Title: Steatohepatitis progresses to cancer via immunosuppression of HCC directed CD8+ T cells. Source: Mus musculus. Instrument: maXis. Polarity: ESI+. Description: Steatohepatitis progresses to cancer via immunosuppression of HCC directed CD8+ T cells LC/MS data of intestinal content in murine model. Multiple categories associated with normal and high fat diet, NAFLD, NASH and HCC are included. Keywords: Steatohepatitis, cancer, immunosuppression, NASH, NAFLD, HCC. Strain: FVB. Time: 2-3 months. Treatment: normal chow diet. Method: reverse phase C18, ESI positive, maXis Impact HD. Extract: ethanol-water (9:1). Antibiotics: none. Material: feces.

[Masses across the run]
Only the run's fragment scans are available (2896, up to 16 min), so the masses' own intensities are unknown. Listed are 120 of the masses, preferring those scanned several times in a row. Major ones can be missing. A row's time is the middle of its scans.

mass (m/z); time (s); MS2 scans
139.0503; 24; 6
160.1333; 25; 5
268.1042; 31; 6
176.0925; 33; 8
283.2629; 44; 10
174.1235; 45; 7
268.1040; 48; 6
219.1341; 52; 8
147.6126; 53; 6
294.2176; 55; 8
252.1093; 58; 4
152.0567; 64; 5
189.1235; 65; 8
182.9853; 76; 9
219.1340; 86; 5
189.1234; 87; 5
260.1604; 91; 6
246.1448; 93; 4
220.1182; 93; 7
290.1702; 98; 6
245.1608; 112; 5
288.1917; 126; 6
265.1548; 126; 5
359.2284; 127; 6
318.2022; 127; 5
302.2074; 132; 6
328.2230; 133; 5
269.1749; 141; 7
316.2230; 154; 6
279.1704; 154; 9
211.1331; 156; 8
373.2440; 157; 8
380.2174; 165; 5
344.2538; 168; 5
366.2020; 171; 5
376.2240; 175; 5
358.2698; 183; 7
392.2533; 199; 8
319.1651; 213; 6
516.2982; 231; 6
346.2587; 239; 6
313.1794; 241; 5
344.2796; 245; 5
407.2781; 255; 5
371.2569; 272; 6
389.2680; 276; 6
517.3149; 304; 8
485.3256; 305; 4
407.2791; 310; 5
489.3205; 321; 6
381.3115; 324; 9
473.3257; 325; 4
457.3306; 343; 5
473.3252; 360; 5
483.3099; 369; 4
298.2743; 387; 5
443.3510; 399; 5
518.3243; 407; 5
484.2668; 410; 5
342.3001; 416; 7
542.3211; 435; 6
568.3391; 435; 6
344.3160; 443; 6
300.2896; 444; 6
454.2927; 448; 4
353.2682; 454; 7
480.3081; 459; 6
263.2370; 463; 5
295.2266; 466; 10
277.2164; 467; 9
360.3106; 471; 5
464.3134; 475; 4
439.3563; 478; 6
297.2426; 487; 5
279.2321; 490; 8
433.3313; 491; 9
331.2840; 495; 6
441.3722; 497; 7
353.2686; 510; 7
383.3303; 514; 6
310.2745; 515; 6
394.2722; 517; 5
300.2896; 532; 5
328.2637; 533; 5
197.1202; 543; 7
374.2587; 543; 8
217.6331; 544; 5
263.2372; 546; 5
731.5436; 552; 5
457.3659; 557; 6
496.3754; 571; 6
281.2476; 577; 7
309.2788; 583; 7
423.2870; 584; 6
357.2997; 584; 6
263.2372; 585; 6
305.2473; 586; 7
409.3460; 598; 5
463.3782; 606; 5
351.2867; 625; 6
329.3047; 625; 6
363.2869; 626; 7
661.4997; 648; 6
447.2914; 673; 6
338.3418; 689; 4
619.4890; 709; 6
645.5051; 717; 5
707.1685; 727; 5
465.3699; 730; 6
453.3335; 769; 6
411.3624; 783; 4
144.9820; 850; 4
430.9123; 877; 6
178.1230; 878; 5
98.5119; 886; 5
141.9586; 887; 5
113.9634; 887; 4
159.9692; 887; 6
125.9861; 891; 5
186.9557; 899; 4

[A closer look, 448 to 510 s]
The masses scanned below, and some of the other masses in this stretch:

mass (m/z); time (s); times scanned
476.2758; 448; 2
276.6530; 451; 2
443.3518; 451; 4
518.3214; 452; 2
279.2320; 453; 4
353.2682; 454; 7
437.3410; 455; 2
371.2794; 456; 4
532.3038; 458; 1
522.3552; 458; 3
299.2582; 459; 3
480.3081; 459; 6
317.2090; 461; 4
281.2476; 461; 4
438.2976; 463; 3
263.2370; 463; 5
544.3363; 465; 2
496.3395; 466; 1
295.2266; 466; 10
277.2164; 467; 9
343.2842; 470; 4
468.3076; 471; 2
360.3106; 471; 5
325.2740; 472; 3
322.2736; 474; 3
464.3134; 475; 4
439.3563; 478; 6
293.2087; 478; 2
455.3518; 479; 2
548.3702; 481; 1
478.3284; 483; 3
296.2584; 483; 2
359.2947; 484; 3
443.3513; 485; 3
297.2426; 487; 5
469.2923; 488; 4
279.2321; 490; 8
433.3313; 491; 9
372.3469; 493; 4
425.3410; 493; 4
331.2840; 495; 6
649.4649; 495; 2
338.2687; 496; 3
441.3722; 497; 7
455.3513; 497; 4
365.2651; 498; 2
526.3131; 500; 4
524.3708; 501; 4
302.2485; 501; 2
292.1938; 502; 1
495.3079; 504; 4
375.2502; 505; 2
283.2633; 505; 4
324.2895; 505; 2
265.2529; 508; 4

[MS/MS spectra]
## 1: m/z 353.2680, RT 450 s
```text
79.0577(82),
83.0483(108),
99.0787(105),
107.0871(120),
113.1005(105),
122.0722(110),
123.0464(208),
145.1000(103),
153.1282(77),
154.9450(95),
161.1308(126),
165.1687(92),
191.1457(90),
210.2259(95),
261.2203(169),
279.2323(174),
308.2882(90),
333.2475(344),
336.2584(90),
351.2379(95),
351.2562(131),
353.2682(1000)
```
Tentative composition C21H37O4+. A better scan would help confirm this.

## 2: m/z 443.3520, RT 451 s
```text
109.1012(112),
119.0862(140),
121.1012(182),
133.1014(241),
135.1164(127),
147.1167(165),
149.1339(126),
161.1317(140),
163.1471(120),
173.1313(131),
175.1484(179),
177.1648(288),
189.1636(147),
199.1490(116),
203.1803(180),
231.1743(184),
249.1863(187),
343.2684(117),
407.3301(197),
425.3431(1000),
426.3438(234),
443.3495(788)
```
Level 3: related to the [M+H-H2O]+ ion of ChenoDeoxyCholic acid, CC(CCC(=O)O)C1CCC2C3C(O)CC4CC(O)CCC4(C)C3CCC12C, with +C5H8 (+68.0626 Da). (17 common, 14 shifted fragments) That gives C29H47O3+. The link is tentative.
Fragment ions:
- 109.1012 = C8H13+
- 119.0862 = C9H11+
- 121.1012 = C9H13+
- 133.1014 = C10H13+
- 135.1164 = C10H15+
- 147.1167 = C11H15+
- 161.1317 = C12H17+
- 175.1484 = C13H19+
- 177.1648 = C13H21+
- 189.1636 = C14H21+
- 203.1803 = C15H23+
- 231.1743 = C16H23O+
- 249.1863 = C16H25O2+
- 407.3301 = C29H43O+ loss of 2 H2O
- 425.3431 = C29H45O2+ loss of H2O
- 443.3495 = C29H47O3+ precursor

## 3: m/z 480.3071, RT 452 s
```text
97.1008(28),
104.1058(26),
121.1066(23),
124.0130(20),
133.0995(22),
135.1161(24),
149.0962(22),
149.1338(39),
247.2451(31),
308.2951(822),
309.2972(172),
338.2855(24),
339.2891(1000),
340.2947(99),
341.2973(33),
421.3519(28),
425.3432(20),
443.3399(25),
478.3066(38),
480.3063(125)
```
Level 3: LPE 18:1 | C23H46NO7P | [M+H]+. The chain is known only by its carbons and double bonds.
Fragment ions:
- 308.2951 = C20H38NO+
- 339.2891 = C21H39O3+
- 480.3063 = C23H47NO7P+ precursor

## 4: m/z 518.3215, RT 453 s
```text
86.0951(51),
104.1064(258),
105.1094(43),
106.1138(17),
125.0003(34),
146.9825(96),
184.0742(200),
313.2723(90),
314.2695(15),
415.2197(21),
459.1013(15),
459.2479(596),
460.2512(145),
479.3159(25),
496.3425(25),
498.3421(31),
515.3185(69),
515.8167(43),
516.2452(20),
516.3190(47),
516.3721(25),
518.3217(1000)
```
Lipid LPC 16:0 (C24H50NO7P, [M+Na]+); chains and positions are not fixed. Estimated probability 0.92.
Fragment ions:
- 104.1064 = C5H14NO+
- 146.9825 = C2H5NaO4P+
- 313.2723 = C19H37O3+
- 459.2479 = C21H41NaO7P+ loss of C3H9N
- 479.3159 = C24H48O7P+ loss of H2NNa
- 518.3217 = C24H50NNaO7P+ precursor

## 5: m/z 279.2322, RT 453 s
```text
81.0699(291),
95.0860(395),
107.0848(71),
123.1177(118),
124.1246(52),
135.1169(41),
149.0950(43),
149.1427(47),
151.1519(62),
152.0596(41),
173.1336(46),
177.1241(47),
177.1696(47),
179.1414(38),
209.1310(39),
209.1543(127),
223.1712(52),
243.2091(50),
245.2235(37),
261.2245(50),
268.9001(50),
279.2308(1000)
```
Composition C18H31O2+; not identified further. Estimated probability 1.00.
Fragment ions:
- 81.0699 = C6H9+
- 95.0860 = C7H11+
- 107.0848 = C8H11+
- 123.1177 = C9H15+
- 135.1169 = C10H15+
- 209.1543 = C13H21O2+ loss of C5H10
- 279.2308 = C18H31O2+ precursor

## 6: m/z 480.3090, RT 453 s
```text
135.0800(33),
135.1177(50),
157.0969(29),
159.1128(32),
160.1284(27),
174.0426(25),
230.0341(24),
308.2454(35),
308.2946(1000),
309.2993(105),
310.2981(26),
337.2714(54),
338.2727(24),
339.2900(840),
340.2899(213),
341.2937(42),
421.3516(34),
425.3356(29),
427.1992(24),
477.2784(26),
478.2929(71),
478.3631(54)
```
Lipid: LPE 18:1 (C23H46NO7P, [M+H]+).
Fragment ions:
- 135.1177 = C10H15+
- 308.2946 = C20H38NO+
- 339.2900 = C21H39O3+

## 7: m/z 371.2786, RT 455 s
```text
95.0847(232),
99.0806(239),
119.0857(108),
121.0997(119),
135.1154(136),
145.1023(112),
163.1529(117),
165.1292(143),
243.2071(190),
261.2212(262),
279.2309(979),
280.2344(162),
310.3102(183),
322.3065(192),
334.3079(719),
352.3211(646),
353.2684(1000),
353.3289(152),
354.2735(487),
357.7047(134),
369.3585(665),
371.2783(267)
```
Likely the lipid MG 18:2;O (C21H38O5, [M+H]+).

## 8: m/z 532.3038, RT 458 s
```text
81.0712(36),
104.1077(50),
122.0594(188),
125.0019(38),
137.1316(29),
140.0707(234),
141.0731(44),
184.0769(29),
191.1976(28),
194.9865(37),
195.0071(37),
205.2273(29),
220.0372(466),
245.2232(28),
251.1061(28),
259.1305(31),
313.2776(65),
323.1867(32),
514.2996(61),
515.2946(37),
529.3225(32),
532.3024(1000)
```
Low-mass fragments fit 140.0707 C7H10NO2+, 137.1316 C10H17+, 104.1077 C5H14NO+.

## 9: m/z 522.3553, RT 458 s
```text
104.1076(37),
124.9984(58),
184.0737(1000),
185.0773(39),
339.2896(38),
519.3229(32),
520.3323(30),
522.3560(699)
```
[M+H]+ of LPC 18:1, C26H52NO7P (rule-based lipid annotation).
Fragment ions:
- 184.0737 = C5H15NO4P+
- 522.3560 = C26H53NO7P+ precursor

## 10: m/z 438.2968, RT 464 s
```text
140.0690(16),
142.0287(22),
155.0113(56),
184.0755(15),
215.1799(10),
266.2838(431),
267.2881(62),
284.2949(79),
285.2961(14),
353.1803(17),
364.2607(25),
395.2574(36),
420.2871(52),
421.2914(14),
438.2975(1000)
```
Level 3: C21H44NO6P | [M+H]+ | LPE O-16:1 or isomer. The chain is known only by its carbons and double bonds. Belongs to ether lysophosphatidylethanolamine.
Fragment ions:
- 155.0113 = C3H8O5P+
- 266.2838 = C18H36N+
- 284.2949 = C18H38NO+
- 364.2607 = C18H39NO4P+ loss of C3H6O2
- 420.2871 = C21H43NO5P+ loss of H2O
- 438.2975 = C21H45NO6P+ precursor

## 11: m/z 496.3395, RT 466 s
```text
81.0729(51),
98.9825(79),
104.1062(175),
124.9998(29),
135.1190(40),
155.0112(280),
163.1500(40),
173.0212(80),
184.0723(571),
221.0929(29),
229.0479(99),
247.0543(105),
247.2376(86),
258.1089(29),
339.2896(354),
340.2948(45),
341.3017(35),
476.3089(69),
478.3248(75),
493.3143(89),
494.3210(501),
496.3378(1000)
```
Level 3: LPC 16:0 | C24H50NO7P | [M+H]+.
Fragment ions:
- 104.1062 = C5H14NO+
- 124.9998 = C2H6O4P+
- 155.0112 = C3H8O5P+
- 173.0212 = C3H10O6P+
- 184.0723 = C5H15NO4P+
- 221.0929 = C9H18O4P+
- 229.0479 = C6H14O7P+
- 258.1089 = C8H21NO6P+
- 339.2896 = C21H39O3+
- 496.3378 = C24H51NO7P+ precursor

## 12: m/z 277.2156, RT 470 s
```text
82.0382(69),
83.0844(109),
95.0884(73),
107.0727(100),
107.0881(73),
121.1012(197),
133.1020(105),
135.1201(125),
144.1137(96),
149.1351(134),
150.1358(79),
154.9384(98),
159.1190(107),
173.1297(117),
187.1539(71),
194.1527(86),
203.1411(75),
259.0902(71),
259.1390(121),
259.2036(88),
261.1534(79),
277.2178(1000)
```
Composition C18H29O2+; not identified further.

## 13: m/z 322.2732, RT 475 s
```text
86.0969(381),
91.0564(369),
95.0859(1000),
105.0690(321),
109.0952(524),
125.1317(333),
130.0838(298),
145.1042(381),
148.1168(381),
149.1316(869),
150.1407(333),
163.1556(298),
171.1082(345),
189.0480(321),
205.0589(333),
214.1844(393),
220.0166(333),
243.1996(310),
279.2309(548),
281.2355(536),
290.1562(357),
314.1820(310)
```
Composition C20H36NO2+; not identified further.

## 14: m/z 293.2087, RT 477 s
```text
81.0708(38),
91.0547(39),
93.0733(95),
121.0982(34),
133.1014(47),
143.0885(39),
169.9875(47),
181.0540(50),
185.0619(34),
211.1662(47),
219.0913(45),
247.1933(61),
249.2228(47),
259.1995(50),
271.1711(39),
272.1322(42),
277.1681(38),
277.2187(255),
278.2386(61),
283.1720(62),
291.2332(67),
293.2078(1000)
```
Low-mass fragments fit 91.0547 C7H7+, 81.0708 C6H9+.

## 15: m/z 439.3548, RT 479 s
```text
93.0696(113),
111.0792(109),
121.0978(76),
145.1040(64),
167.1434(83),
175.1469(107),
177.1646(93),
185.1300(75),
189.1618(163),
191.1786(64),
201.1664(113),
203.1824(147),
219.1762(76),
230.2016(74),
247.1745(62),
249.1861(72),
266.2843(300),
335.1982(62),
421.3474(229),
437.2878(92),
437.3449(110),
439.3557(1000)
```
Composition C30H47O2+; not identified further. A better scan would help confirm this.

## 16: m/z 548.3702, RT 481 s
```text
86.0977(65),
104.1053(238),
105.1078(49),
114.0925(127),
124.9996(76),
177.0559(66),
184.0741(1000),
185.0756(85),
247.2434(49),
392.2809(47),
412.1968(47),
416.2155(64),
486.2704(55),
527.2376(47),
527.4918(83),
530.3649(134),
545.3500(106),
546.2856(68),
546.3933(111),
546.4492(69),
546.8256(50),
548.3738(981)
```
Tentatively the lipid LPC 20:2 (C28H54NO7P, [M+H]+). Estimated probability 0.64.
Fragment ions:
- 124.9996 = C2H6O4P+
- 184.0741 = C5H15NO4P+
- 247.2434 = C18H31+
- 548.3738 = C28H55NO7P+ precursor

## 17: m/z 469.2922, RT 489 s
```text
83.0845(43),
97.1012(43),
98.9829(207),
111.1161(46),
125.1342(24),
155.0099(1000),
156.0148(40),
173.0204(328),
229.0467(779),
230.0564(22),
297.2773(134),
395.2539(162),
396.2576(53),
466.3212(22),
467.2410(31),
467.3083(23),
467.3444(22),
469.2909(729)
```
Lipid LPG O-16:1 (C22H45O8P, [M+H]+); chains and positions are not fixed. Estimated probability 0.94.
Fragment ions:
- 83.0845 = C6H11+
- 97.1012 = C7H13+
- 111.1161 = C8H15+
- 155.0099 = C3H8O5P+
- 173.0204 = C3H10O6P+
- 229.0467 = C6H14O7P+
- 297.2773 = C19H37O2+
- 395.2539 = C19H40O6P+ loss of C3H6O2
- 469.2909 = C22H46O8P+ precursor

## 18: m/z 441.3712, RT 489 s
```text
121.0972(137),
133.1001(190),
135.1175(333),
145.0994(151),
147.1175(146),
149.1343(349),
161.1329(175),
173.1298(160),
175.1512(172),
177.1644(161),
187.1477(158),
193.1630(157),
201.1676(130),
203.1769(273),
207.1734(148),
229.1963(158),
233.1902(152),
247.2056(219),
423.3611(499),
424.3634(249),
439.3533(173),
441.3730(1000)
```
Composition C30H49O2+; not identified further.

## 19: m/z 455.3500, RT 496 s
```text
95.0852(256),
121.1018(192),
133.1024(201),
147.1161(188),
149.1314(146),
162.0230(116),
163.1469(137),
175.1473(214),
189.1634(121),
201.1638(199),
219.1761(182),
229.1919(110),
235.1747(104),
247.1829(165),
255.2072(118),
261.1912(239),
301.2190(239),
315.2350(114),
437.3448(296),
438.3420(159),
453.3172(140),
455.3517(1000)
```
Tentative composition C30H47O3+.

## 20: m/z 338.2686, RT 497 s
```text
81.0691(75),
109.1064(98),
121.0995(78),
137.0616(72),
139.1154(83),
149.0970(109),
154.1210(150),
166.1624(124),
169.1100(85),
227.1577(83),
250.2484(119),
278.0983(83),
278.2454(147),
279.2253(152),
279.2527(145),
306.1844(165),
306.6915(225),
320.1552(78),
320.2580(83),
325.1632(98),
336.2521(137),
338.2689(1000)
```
Tentative composition C20H36NO3+.

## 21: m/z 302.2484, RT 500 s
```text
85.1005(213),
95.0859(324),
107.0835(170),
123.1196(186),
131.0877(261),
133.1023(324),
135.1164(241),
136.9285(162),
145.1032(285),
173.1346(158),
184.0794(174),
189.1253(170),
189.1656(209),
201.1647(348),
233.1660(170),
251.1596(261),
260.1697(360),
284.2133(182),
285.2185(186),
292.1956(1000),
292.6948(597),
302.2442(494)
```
Low-mass fragments fit 135.1164 C10H15+, 95.0859 C7H11+, 85.1005 C6H13+.

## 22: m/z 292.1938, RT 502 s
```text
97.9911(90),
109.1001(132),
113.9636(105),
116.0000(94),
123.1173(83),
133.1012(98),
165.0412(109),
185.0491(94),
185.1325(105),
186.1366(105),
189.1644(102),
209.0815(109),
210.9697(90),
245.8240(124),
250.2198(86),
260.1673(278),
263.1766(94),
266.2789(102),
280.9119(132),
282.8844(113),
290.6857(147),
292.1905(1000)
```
Precursor loses CH4O to 260.1673.

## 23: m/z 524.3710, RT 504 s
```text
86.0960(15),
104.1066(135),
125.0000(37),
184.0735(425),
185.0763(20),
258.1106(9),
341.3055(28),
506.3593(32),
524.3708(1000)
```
Level 3: LPC 18:0 | C26H54NO7P | [M+H]+.
Fragment ions:
- 104.1066 = C5H14NO+
- 125.0000 = C2H6O4P+
- 184.0735 = C5H15NO4P+
- 341.3055 = C21H41O3+
- 506.3593 = C26H53NO6P+ loss of H2O
- 524.3708 = C26H55NO7P+ precursor

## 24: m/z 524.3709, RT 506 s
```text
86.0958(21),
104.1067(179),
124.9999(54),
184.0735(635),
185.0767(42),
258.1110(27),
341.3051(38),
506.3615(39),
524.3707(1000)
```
lysophosphatidylcholine; LPC 18:0; C26H54NO7P; [M+H]+. The spectrum gives chain length, not branching or attachment site.
Fragment ions:
- 104.1067 = C5H14NO+
- 124.9999 = C2H6O4P+
- 184.0735 = C5H15NO4P+
- 341.3051 = C21H41O3+
- 506.3615 = C26H53NO6P+ loss of H2O
- 524.3707 = C26H55NO7P+ precursor

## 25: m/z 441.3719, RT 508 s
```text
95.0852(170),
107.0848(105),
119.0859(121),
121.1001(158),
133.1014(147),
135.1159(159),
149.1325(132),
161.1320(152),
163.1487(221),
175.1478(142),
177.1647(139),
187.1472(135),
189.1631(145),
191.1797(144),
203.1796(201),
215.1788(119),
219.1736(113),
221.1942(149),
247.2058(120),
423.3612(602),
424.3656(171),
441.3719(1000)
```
Formula C30H48O2, ion [M+H]+. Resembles Soyaspongenol C (CC1(C)C=CC2(C)CCC3(C)C(=CCC4C5(C)CCC(O)C(C)(CO)C5CCC43C)C2C1) but not peak for peak; possibly an isomer. Belongs to Lipids and lipid-like molecules > Prenol lipids.
Fragment ions:
- 95.0852 = C7H11+
- 107.0848 = C8H11+
- 119.0859 = C9H11+
- 133.1014 = C10H13+
- 135.1159 = C10H15+
- 149.1325 = C11H17+
- 161.1320 = C12H17+
- 163.1487 = C12H19+
- 175.1478 = C13H19+
- 177.1647 = C13H21+
- 187.1472 = C14H19+
- 189.1631 = C14H21+
- 191.1797 = C14H23+
- 203.1796 = C15H23+
- 215.1788 = C16H23+
- 219.1736 = C15H23O+
- 247.2058 = C17H27O+
- 423.3612 = C30H47O+ loss of H2O
- 441.3719 = C30H49O2+ precursor

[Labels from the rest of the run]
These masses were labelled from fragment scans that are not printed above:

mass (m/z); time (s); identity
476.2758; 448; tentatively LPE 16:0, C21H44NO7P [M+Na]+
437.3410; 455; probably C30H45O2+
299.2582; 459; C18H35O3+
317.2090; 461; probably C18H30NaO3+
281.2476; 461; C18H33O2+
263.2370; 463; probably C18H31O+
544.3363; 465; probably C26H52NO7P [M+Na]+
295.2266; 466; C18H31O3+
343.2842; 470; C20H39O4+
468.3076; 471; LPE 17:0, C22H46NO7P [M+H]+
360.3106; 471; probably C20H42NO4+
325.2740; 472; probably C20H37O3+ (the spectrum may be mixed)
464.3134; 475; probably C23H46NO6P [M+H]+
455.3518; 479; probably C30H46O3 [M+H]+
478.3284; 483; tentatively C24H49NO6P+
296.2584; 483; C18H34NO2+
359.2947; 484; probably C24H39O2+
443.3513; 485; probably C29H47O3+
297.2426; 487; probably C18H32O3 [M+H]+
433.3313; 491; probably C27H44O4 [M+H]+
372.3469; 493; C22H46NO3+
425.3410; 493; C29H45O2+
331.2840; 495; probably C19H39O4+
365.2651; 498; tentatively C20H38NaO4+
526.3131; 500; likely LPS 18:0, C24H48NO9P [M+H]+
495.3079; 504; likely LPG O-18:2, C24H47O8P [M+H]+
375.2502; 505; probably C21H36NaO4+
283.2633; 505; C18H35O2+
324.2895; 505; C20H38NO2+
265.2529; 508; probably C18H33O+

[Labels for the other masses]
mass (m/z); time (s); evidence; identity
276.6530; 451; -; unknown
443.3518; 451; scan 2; C29H47O3+
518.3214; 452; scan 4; LPC 16:0, C24H50NO7P [M+Na]+
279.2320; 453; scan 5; C18H31O2+
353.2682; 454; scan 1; tentatively C21H37O4+
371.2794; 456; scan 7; likely MG 18:2;O, C21H38O5 [M+H]+
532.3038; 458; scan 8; unknown
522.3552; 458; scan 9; LPC 18:1, C26H52NO7P [M+H]+
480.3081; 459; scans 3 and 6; LPE 18:1, C23H46NO7P [M+H]+
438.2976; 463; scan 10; tentatively LPE O-16:1 or an isomer, C21H44NO6P [M+H]+
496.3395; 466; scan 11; LPC 16:0, C24H50NO7P [M+H]+
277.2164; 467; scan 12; probably C18H29O2+
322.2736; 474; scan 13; probably C20H36NO2+
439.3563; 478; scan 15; probably C30H47O2+
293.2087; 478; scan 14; unknown
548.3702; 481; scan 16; tentatively LPC 20:2, C28H54NO7P [M+H]+
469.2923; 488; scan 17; LPG O-16:1, C22H45O8P [M+H]+
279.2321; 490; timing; probably [M+H-H2O]+ of the molecule that gives 297.2426 (C18H32O3)
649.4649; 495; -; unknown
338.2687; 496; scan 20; tentatively C20H36NO3+
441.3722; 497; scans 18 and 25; tentatively Soyaspongenol C or an isomer, C30H48O2 [M+H]+
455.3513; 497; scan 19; tentatively C30H47O3+
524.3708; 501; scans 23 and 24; LPC 18:0, C26H54NO7P [M+H]+
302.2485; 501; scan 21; unknown
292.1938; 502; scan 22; unknown

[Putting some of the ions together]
- At 487 s, 2 masses probably come from one molecule, C18H32O3: 297.2426 [M+H]+ and 279.2321 [M+H-H2O]+.